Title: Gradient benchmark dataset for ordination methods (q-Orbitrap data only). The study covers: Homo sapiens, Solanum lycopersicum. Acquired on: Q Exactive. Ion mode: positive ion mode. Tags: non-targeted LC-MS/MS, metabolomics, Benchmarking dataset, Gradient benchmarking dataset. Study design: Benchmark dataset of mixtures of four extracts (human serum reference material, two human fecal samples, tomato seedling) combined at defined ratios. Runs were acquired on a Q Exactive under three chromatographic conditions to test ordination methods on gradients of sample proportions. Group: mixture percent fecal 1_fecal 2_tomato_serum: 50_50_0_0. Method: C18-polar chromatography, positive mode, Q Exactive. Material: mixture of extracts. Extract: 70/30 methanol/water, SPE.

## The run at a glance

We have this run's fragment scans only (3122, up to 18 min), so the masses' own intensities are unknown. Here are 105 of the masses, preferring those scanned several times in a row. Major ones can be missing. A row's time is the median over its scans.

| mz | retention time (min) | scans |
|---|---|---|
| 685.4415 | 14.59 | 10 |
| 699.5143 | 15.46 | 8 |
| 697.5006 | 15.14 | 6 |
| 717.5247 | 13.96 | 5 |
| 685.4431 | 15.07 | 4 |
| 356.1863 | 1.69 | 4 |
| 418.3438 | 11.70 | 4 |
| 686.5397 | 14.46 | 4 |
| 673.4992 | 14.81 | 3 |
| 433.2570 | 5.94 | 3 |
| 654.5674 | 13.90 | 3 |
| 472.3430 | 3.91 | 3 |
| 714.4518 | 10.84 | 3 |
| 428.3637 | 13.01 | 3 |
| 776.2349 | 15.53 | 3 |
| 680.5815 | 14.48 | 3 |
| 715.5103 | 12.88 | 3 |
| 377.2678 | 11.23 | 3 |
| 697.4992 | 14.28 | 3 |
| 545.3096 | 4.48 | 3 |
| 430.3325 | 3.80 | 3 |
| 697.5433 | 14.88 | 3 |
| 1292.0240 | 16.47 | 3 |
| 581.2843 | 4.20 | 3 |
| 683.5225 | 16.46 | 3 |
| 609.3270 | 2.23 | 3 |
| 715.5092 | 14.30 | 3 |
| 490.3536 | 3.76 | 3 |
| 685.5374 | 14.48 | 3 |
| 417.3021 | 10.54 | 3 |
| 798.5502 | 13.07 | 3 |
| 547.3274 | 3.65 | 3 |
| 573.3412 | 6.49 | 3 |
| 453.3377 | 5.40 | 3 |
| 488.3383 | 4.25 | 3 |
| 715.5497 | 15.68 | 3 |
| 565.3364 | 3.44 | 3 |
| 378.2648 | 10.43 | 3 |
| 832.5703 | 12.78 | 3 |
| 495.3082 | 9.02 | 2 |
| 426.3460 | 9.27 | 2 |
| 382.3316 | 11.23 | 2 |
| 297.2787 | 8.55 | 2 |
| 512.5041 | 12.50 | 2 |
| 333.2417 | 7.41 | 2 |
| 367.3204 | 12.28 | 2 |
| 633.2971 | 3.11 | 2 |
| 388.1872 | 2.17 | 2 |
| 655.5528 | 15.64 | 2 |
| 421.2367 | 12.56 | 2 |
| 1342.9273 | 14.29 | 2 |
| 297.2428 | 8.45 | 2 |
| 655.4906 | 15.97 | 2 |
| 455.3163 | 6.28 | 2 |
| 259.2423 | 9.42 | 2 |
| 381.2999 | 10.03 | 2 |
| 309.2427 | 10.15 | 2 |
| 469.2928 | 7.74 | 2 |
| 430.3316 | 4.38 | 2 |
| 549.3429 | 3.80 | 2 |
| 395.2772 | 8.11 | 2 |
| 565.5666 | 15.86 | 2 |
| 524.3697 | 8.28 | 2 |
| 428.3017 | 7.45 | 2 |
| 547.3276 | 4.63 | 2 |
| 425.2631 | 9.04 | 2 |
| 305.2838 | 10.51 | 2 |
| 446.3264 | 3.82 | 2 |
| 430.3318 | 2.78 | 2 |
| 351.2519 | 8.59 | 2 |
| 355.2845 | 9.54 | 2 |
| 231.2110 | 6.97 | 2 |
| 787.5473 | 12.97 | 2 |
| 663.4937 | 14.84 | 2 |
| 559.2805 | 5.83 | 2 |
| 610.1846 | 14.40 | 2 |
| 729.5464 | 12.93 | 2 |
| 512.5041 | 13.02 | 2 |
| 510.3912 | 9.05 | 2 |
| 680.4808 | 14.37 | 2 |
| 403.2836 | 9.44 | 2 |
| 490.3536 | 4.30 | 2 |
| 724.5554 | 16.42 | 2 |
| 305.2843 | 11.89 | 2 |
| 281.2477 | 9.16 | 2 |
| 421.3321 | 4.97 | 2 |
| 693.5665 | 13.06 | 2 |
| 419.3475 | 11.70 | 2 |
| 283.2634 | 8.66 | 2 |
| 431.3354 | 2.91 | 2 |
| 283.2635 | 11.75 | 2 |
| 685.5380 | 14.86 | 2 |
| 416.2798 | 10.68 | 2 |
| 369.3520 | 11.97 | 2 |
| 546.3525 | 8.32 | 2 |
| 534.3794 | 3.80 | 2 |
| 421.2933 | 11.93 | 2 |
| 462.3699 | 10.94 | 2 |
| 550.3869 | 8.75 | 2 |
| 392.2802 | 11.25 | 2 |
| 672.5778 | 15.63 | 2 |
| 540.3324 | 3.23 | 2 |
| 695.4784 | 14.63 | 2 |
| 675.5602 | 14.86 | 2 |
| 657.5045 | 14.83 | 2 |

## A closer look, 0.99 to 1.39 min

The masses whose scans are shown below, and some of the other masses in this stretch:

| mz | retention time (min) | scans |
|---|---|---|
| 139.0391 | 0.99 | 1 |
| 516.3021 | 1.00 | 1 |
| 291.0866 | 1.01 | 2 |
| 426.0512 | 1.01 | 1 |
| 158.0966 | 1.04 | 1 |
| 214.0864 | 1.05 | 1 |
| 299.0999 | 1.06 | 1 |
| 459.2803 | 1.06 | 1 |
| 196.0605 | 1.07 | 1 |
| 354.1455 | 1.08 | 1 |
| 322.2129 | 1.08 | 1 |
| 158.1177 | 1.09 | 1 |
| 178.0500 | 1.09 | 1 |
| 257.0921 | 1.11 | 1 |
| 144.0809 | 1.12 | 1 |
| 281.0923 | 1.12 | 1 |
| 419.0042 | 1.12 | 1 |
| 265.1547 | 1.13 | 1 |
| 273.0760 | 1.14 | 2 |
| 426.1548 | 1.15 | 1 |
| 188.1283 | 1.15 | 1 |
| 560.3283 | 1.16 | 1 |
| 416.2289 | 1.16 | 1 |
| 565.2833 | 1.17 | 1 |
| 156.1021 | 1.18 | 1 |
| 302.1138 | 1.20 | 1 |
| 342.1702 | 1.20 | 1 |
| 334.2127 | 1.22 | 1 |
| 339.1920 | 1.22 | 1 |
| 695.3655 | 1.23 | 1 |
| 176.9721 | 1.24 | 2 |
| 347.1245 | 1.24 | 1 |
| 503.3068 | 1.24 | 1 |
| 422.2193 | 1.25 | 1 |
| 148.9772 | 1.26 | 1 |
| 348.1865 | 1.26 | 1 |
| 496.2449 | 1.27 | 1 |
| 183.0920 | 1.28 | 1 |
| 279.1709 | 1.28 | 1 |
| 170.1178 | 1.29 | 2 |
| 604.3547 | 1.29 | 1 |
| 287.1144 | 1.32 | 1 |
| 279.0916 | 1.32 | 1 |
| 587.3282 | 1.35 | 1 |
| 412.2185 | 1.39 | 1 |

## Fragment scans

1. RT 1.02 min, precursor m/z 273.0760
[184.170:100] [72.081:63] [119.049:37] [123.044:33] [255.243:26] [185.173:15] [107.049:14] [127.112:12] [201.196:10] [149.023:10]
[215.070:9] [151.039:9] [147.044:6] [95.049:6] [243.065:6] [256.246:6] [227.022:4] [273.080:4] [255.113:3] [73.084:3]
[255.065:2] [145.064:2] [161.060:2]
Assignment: Best ion formula, uncertain: C15H13O5+. This ion alone may not settle the call. Much of the strong signal is not assigned to this ion.

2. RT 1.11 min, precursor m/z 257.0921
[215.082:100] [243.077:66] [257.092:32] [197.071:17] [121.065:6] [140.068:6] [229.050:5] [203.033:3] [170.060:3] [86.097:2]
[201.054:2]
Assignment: C14H13N2O3+; most likely C14H12N2O3 as [M+H]+. No structure assigned. Estimated probability 0.98.
Fragment ions:
- m/z 121.065 C8H9O+
- m/z 197.071 C12H9N2O+ loss of C2H4O2
- m/z 215.082 C12H11N2O2+ loss of C2H2O
- m/z 243.077 C13H11N2O3+ loss of CH2
- m/z 257.092 precursor
Chance of each structure for C14H12N2O3 [M+H]+:
- 0.09 Harmic Acid Methyl Ester, COC(=O)c1nccc2c1[nH]c1cc(OC)ccc12
- 0.06 methyl 9-methyl-4-oxo-1H-pyrido[2,3-b]indole-2-carboxylate, COC(=O)c1cc(=O)c2c3ccccc3n(C)c2[nH]1
- 0.04 COC(=O)c1cc2c([nH]c3ccc(O)cc32)c(C)n1 (in silico)
- 0.04 methyl 6-methoxy-9H-pyrido[3,4-b]indole-1-carboxylate, COC(=O)c1nccc2c1[nH]c1ccc(OC)cc12
- 0.03 COC(=O)c1ncc(OC)c2c1[nH]c1ccccc12
- 0.74 something else

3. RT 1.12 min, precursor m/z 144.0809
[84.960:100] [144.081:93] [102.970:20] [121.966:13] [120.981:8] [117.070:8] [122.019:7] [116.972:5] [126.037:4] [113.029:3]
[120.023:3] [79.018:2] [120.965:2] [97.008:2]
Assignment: Best ion formula, uncertain: C10H10N+. Much of the strong signal is not assigned to this ion.

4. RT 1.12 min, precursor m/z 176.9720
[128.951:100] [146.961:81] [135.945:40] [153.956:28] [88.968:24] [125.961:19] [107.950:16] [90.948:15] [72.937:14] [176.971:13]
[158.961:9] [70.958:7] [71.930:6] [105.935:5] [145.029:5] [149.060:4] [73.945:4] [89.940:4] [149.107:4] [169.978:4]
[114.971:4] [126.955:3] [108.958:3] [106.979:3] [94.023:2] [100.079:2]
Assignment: Reads as inorganic or metal-containing ion. Estimated probability 0.80.

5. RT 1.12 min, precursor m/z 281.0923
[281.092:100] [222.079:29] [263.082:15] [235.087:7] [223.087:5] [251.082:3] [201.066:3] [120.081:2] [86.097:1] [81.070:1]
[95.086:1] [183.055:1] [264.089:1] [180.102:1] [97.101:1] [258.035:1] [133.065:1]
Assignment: C16H13N2O3+; most likely C16H12N2O3 as [M+H]+. No structure assigned. Estimated probability 0.97.
Fragment ions:
- m/z 201.066 C11H9N2O2+ loss of C5H4O
- m/z 222.079 C14H10N2O+•
- m/z 223.087 C14H11N2O+ loss of C2H2O2
- m/z 235.087 C15H11N2O+ loss of CH2O2
- m/z 251.082 C15H11N2O2+ loss of CH2O
- m/z 263.082 C16H11N2O2+ loss of H2O
- m/z 281.092 precursor

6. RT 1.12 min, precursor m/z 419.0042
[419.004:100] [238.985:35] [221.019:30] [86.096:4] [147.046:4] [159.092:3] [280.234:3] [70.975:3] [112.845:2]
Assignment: By mass alone: 159.092 C10H11N2+, 86.096 C5H12N+.

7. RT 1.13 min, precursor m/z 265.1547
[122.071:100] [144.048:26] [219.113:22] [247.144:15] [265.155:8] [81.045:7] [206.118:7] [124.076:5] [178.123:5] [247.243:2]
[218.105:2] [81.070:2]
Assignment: Losses from the precursor: H2O to 247.144, C2H6O to 219.113. By mass alone: 124.076 C7H10NO+, 81.045 C4H5N2+.

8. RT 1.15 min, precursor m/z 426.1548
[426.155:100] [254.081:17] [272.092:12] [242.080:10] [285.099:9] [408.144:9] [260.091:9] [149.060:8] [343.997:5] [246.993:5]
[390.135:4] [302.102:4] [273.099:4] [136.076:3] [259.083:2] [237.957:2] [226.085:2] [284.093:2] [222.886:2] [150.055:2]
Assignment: Best ion formula, uncertain: C23H24NO7+. Estimated probability 0.82.
Fragment ions:
- m/z 136.076 C8H10NO+
- m/z 149.060 C9H9O2+
- m/z 150.055 C8H8NO2+
- m/z 242.080 C14H12NO3+
- m/z 254.081 C15H12NO3+
- m/z 259.083 C14H13NO4+•
- m/z 260.091 C14H14NO4+
- m/z 272.092 C15H14NO4+
- m/z 285.099 C16H15NO4+•
- m/z 302.102 C16H16NO5+
- m/z 390.135 C23H20NO5+ loss of 2 H2O
- m/z 408.144 C23H22NO6+ loss of H2O
- m/z 426.155 precursor

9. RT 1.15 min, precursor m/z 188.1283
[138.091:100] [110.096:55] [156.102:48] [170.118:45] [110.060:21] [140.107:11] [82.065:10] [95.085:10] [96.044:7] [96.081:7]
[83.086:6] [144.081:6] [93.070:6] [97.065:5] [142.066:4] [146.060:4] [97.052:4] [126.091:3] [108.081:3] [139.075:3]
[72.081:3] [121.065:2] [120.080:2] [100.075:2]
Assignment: C9H18NO3+; most likely C9H17NO3 as [M+H]+. No structure assigned. Estimated probability 0.98.
Fragment ions:
- m/z 82.065 C5H8N+
- m/z 83.086 C6H11+
- m/z 93.070 C7H9+
- m/z 95.085 C7H11+ loss of C2H7NO3
- m/z 96.044 C5H6NO+
- m/z 96.081 C6H10N+ loss of C3H8O3
- m/z 97.065 C6H9O+ loss of C3H9NO2
- m/z 110.060 C6H8NO+
- m/z 110.096 C7H12N+ loss of C2H6O3
- m/z 138.091 C8H12NO+
- m/z 140.107 C8H14NO+ loss of CH4O2
- m/z 156.102 C8H14NO2+ loss of CH4O
- m/z 170.118 C9H16NO2+ loss of H2O

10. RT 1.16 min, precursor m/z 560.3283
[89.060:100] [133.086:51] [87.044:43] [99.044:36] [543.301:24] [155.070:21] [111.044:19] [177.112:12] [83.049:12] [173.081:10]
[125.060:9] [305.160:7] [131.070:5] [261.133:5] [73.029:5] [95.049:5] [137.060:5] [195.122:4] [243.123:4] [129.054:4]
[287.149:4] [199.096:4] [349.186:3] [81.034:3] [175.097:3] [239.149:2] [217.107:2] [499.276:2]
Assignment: C24H50NO13+; most likely C24H46O13 as [M+NH4]+. No structure assigned. Estimated probability 0.98.
Fragment ions:
- m/z 73.029 C3H5O2+
- m/z 83.049 C5H7O+
- m/z 87.044 C4H7O2+
- m/z 89.060 C4H9O2+
- m/z 95.049 C6H7O+
- m/z 99.044 C5H7O2+
- m/z 111.044 C6H7O2+
- m/z 125.060 C7H9O2+
- m/z 129.054 C6H9O3+
- m/z 131.070 C6H11O3+
- m/z 133.086 C6H13O3+
- m/z 137.060 C8H9O2+
- m/z 155.070 C8H11O3+
- m/z 173.081 C8H13O4+
- m/z 177.112 C8H17O4+
- m/z 195.122 C8H19O5+
- m/z 243.123 C12H19O5+
- m/z 261.133 C12H21O6+
- m/z 287.149 C14H23O6+
- m/z 305.160 C14H25O7+
- m/z 543.301 C24H47O13+ loss of NH3

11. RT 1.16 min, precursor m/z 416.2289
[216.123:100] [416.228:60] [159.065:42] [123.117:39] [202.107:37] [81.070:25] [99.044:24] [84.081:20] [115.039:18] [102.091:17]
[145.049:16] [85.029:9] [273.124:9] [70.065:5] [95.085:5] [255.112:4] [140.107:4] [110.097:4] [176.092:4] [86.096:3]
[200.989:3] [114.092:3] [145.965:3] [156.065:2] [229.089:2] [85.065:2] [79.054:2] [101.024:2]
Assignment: C20H34NO8+; most likely C20H33NO8 as [M+H]+. No structure assigned. Estimated probability 0.93.
Fragment ions:
- m/z 70.065 C4H8N+
- m/z 81.070 C6H9+
- m/z 84.081 C5H10N+
- m/z 85.029 C4H5O2+
- m/z 95.085 C7H11+
- m/z 99.044 C5H7O2+
- m/z 102.091 C5H12NO+
- m/z 115.039 C5H7O3+
- m/z 123.117 C9H15+
- m/z 145.049 C6H9O4+
- m/z 159.065 C7H11O4+
- m/z 202.107 C9H16NO4+
- m/z 216.123 C10H18NO4+
- m/z 416.228 precursor

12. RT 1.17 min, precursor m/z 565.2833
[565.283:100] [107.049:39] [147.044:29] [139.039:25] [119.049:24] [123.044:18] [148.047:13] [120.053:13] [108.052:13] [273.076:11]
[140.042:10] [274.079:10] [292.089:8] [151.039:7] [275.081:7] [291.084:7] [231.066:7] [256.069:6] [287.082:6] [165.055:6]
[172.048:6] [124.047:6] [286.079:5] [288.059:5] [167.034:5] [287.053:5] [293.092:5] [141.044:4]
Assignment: Elutes with scan 10, and the two masses fit one molecule, C24H46O13, as [M+NH4]+ there and [M+Na]+ here. So this ion is probably C24H46NaO13+.
Fragment ions:
- m/z 107.049 C7H7O+
- m/z 119.049 C8H7O+
- m/z 123.044 C7H7O2+
- m/z 139.039 C7H7O3+
- m/z 147.044 C9H7O2+
- m/z 151.039 C8H7O3+
- m/z 165.055 C9H9O3+
- m/z 167.034 C8H7O4+
- m/z 231.066 C13H11O4+
- m/z 273.076 C15H13O5+
- m/z 565.283 precursor

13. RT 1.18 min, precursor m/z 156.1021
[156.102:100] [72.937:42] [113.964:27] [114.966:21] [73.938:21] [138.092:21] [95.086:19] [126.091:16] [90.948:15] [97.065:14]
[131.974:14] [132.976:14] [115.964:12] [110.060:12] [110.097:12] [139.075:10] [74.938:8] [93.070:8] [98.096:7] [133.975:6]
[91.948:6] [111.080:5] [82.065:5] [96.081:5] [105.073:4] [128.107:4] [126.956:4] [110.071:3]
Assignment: Composition C8H14NO2+; not identified further. May be an in-source fragment.

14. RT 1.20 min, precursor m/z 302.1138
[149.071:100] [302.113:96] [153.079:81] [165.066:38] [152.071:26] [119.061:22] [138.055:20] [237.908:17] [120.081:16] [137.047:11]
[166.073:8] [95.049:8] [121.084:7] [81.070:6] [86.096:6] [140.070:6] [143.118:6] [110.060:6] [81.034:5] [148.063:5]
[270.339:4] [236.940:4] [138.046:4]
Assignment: [M+H]+ of C15H15N3O4; best candidate, uncertain: Cc1ncc(CO)c(C=NNc2ccc(C(=O)O)cc2)c1O. Estimated probability 0.51.
Fragment ions:
- m/z 81.034 C5H5O+
- m/z 81.070 C6H9+
- m/z 95.049 C6H7O+
- m/z 110.060 C6H8NO+
- m/z 119.061 C7H7N2+
- m/z 120.081 C8H10N+
- m/z 137.047 C7H7NO2+•
- m/z 138.055 C7H8NO2+
- m/z 140.070 C7H10NO2+
- m/z 149.071 C8H9N2O+
- m/z 152.071 C8H10NO2+
- m/z 153.079 C8H11NO2+•
- m/z 165.066 C8H9N2O2+
- m/z 302.113 precursor
Chance of each structure for C15H15N3O4 [M+H]+:
- 0.51 Cc1ncc(CO)c(C=NNc2ccc(C(=O)O)cc2)c1O
- 0.08 Cc1ncc(CO)c(C=NN=Cc2ccc(O)c(O)c2)c1O
- 0.41 something else

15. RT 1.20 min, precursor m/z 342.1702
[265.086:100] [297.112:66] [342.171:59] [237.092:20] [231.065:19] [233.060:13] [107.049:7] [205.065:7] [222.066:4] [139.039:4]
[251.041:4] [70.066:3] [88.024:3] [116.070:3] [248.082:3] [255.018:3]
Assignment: C20H24NO4+; most likely C20H24NO4 as [M]+. No structure assigned. Estimated probability 0.92. Likely class: Aporphines.
Fragment ions:
- m/z 107.049 C7H7O+
- m/z 231.065 C13H11O4+
- m/z 265.086 C17H13O3+
- m/z 297.112 C18H17O4+ loss of C2H7N
- m/z 342.171 precursor
Chance of each structure:
- 0.19 Magnoflorine, COc1cc2c3c(c1[O-])-c1c(ccc(OC)c1O)CC3[N+](C)(C)CC2 as [M+H]+
- 0.04 COc1cc2c(cc1O)CC1c3c(cc(O)c(OC)c3-2)CC[N+]1(C)C as [M]+
- 0.04 CCN1CCc2cc(OC)c(O)c3c2C1Cc1cc(O)c(OC)cc1-3 as [M+H]+
- 0.03 CCN1CCc2cc(O)c(OC)c3c2C1Cc1cc(O)c(OC)cc1-3 as [M+H]+
- 0.03 COc1cc2c(cc1O)-c1c(O)c(OC)cc3c1C(C2)[N+](C)(C)CC3 as [M]+ (in silico)
- 0.67 something else

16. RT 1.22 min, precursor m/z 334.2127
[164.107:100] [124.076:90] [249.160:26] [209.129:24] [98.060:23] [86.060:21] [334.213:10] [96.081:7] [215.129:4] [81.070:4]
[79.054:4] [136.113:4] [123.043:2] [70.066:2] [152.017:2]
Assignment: C18H28N3O3+; most likely C18H27N3O3 as [M+H]+. No structure assigned. Estimated probability 0.91.
Fragment ions:
- m/z 81.070 C6H9+
- m/z 86.060 C4H8NO+
- m/z 96.081 C6H10N+
- m/z 98.060 C5H8NO+
- m/z 124.076 C7H10NO+
- m/z 164.107 C10H14NO+
- m/z 209.129 C11H17N2O2+
- m/z 249.160 C14H21N2O2+ loss of C4H7NO
- m/z 334.213 precursor
Chance of each structure for C18H27N3O3 [M+H]+:
- 0.07 O=C1CCCN1C=CCC(CCN1CCCC1=O)N1CCCC1=O (in silico)
- 0.03 O=C1CCCN1C1CC(N2CCCC2=O)CC(N2CCCC2=O)C1 (in silico)
- 0.90 something else

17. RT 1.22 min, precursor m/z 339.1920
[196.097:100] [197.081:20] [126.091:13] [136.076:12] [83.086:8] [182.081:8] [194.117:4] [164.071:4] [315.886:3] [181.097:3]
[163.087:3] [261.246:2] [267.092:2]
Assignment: Formula C17H26N2O5 ([M+H]+), rings plus double bonds: 6. No structure assigned.
Fragment ions:
- m/z 83.086 C6H11+
- m/z 126.091 C7H12NO+
- m/z 136.076 C8H10NO+
- m/z 164.071 C9H10NO2+
- m/z 182.081 C9H12NO3+
- m/z 194.117 C11H16NO2+
- m/z 196.097 C10H14NO3+
- m/z 197.081 C10H13O4+

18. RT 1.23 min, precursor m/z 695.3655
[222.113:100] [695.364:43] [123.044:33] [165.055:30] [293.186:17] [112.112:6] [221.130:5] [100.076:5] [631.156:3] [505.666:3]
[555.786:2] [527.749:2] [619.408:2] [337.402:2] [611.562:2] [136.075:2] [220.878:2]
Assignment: Composition C37H51N4O9+; not identified further. Estimated probability 0.99. Likely class: Phenols.
Fragment ions:
- m/z 100.076 C5H10NO+
- m/z 112.112 C7H14N+
- m/z 123.044 C7H7O2+
- m/z 165.055 C9H9O3+
- m/z 222.113 C12H16NO3+
- m/z 293.186 C16H25N2O3+
- m/z 695.364 precursor

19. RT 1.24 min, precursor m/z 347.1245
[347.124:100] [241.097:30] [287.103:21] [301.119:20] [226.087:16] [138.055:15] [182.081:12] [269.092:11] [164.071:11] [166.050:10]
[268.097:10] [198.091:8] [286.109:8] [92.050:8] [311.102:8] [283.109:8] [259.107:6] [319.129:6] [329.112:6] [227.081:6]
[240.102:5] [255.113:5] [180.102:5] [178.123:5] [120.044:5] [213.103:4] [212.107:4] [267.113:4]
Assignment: C17H19N2O6+; most likely C17H18N2O6 as [M+H]+. No structure assigned. Estimated probability 0.81.
Fragment ions:
- m/z 92.050 C6H6N+
- m/z 120.044 C7H6NO+
- m/z 138.055 C7H8NO2+
- m/z 164.071 C9H10NO2+
- m/z 166.050 C8H8NO3+
- m/z 178.123 C11H16NO+
- m/z 180.102 C10H14NO2+
- m/z 182.081 C9H12NO3+
- m/z 198.091 C13H12NO+
- m/z 212.107 C14H14NO+
- m/z 213.103 C13H13N2O+
- m/z 226.087 C14H12NO2+
- m/z 227.081 C13H11N2O2+
- m/z 240.102 C15H14NO2+
- m/z 241.097 C14H13N2O2+
- m/z 255.113 C15H15N2O2+ loss of C2H4O4
- m/z 259.107 C14H15N2O3+ loss of C3H4O3
- m/z 267.113 C16H15N2O2+ loss of CH4O4
- m/z 268.097 C16H14NO3+ loss of CH5NO3
- m/z 269.092 C15H13N2O3+ loss of C2H6O3
- m/z 283.109 C16H15N2O3+ loss of CH2O2 + H2O
- m/z 287.103 C15H15N2O4+ loss of C2H4O2
- m/z 301.119 C16H17N2O4+ loss of CH2O2
- m/z 311.102 C17H15N2O4+ loss of 2 H2O
- m/z 319.129 C16H19N2O5+ loss of CO
- m/z 347.124 precursor

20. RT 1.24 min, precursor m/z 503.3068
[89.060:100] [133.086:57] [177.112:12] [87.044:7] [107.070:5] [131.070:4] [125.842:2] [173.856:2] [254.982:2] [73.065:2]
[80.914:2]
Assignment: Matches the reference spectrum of undecaethylene glycol. Formula C22H46O12, ion [M+H]+, structure OCCOCCOCCOCCOCCOCCOCCOCCOCCOCCOCCO.
Fragment ions:
- m/z 87.044 C4H7O2+
- m/z 89.060 C4H9O2+ (*CCOCCO)
- m/z 107.070 C4H11O3+ (*OCCOCCO)
- m/z 131.070 C6H11O3+
- m/z 133.086 C6H13O3+ (*CCOCCOCCO)
- m/z 177.112 C8H17O4+ (*CCOCCOCCOCCO)

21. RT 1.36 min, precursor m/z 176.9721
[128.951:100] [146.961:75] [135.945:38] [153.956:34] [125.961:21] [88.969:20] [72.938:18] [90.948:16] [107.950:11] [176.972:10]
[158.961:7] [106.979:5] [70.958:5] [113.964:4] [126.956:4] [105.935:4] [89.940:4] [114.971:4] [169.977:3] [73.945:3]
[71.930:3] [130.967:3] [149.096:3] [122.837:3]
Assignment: Reads as inorganic or metal-containing ion. Estimated probability 0.80.

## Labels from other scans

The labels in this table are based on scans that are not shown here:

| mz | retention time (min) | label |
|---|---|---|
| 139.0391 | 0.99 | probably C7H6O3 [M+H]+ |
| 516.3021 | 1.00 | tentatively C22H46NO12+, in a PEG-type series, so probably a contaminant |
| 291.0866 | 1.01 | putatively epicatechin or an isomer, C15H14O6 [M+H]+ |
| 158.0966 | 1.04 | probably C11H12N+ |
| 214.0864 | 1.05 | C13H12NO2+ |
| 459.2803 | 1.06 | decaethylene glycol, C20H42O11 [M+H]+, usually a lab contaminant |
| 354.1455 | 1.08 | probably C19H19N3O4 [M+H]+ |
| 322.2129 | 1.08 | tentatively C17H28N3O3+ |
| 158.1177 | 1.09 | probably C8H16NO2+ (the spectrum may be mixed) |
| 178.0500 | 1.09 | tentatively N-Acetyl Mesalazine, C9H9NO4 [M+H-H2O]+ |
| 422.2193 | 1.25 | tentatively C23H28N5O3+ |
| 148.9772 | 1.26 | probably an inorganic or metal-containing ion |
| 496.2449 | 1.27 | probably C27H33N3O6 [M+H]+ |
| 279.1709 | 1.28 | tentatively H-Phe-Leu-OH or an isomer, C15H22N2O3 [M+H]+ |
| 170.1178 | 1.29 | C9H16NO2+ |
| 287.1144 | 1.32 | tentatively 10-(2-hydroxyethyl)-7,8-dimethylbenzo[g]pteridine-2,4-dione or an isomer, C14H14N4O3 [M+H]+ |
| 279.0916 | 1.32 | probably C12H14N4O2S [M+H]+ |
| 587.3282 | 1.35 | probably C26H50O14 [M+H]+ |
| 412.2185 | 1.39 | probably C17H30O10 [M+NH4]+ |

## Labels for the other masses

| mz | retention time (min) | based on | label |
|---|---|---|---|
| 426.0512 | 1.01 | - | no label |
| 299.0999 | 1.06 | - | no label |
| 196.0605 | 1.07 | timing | probably [M+H]+ of the molecule that gives 178.0500 (tentatively N-Acetyl Mesalazine) |
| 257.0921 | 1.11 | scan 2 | probably C14H12N2O3 [M+H]+ |
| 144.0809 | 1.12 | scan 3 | tentatively C10H10N+ (the spectrum may be mixed) |
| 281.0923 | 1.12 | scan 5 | probably C16H12N2O3 [M+H]+ |
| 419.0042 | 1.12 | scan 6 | no label |
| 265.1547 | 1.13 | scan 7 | no label |
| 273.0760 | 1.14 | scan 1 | tentatively C15H13O5+ (the spectrum may be mixed) |
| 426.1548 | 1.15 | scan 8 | tentatively C23H24NO7+ |
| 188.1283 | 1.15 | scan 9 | probably C9H17NO3 [M+H]+ |
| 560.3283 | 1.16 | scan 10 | probably C24H46O13 [M+NH4]+, in a PEG-type series, so probably a contaminant |
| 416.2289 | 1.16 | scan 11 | probably C20H33NO8 [M+H]+ |
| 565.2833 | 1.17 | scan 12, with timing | probably [M+Na]+ of the molecule that gives 560.3283 (C24H46O13), in a PEG-type series, so probably a contaminant |
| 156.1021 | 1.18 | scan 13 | probably C8H14NO2+ |
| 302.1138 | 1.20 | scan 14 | tentatively Cc1ncc(CO)c(C=NNc2ccc(C(=O)O)cc2)c1O, C15H15N3O4 [M+H]+ |
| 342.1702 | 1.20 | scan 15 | probably C20H24NO4 [M]+ |
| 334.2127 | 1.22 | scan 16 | probably C18H27N3O3 [M+H]+ |
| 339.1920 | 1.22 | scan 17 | probably C17H26N2O5 [M+H]+ |
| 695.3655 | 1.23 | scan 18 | C37H51N4O9+ |
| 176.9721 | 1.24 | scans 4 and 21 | probably an inorganic or metal-containing ion |
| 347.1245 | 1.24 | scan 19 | probably C17H18N2O6 [M+H]+ |
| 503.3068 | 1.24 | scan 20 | putatively undecaethylene glycol, C22H46O12 [M+H]+, usually a lab contaminant |
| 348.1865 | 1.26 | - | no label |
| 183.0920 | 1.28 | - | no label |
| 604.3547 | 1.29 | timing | probably [M+NH4]+ of the molecule that gives 587.3282 (C26H50O14) |

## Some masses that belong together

- At 1.09 min, 2 masses probably come from one molecule, tentatively N-Acetyl Mesalazine (C9H9NO4): 178.0500 [M+H-H2O]+ and 196.0605 [M+H]+.
- At 1.16 min, 2 masses probably come from one molecule, C24H46O13, in a PEG-type series, so probably a contaminant: 560.3283 [M+NH4]+ and 565.2833 [M+Na]+.
- At 1.35 min, 2 masses probably come from one molecule, C26H50O14: 587.3282 [M+H]+ and 604.3547 [M+NH4]+.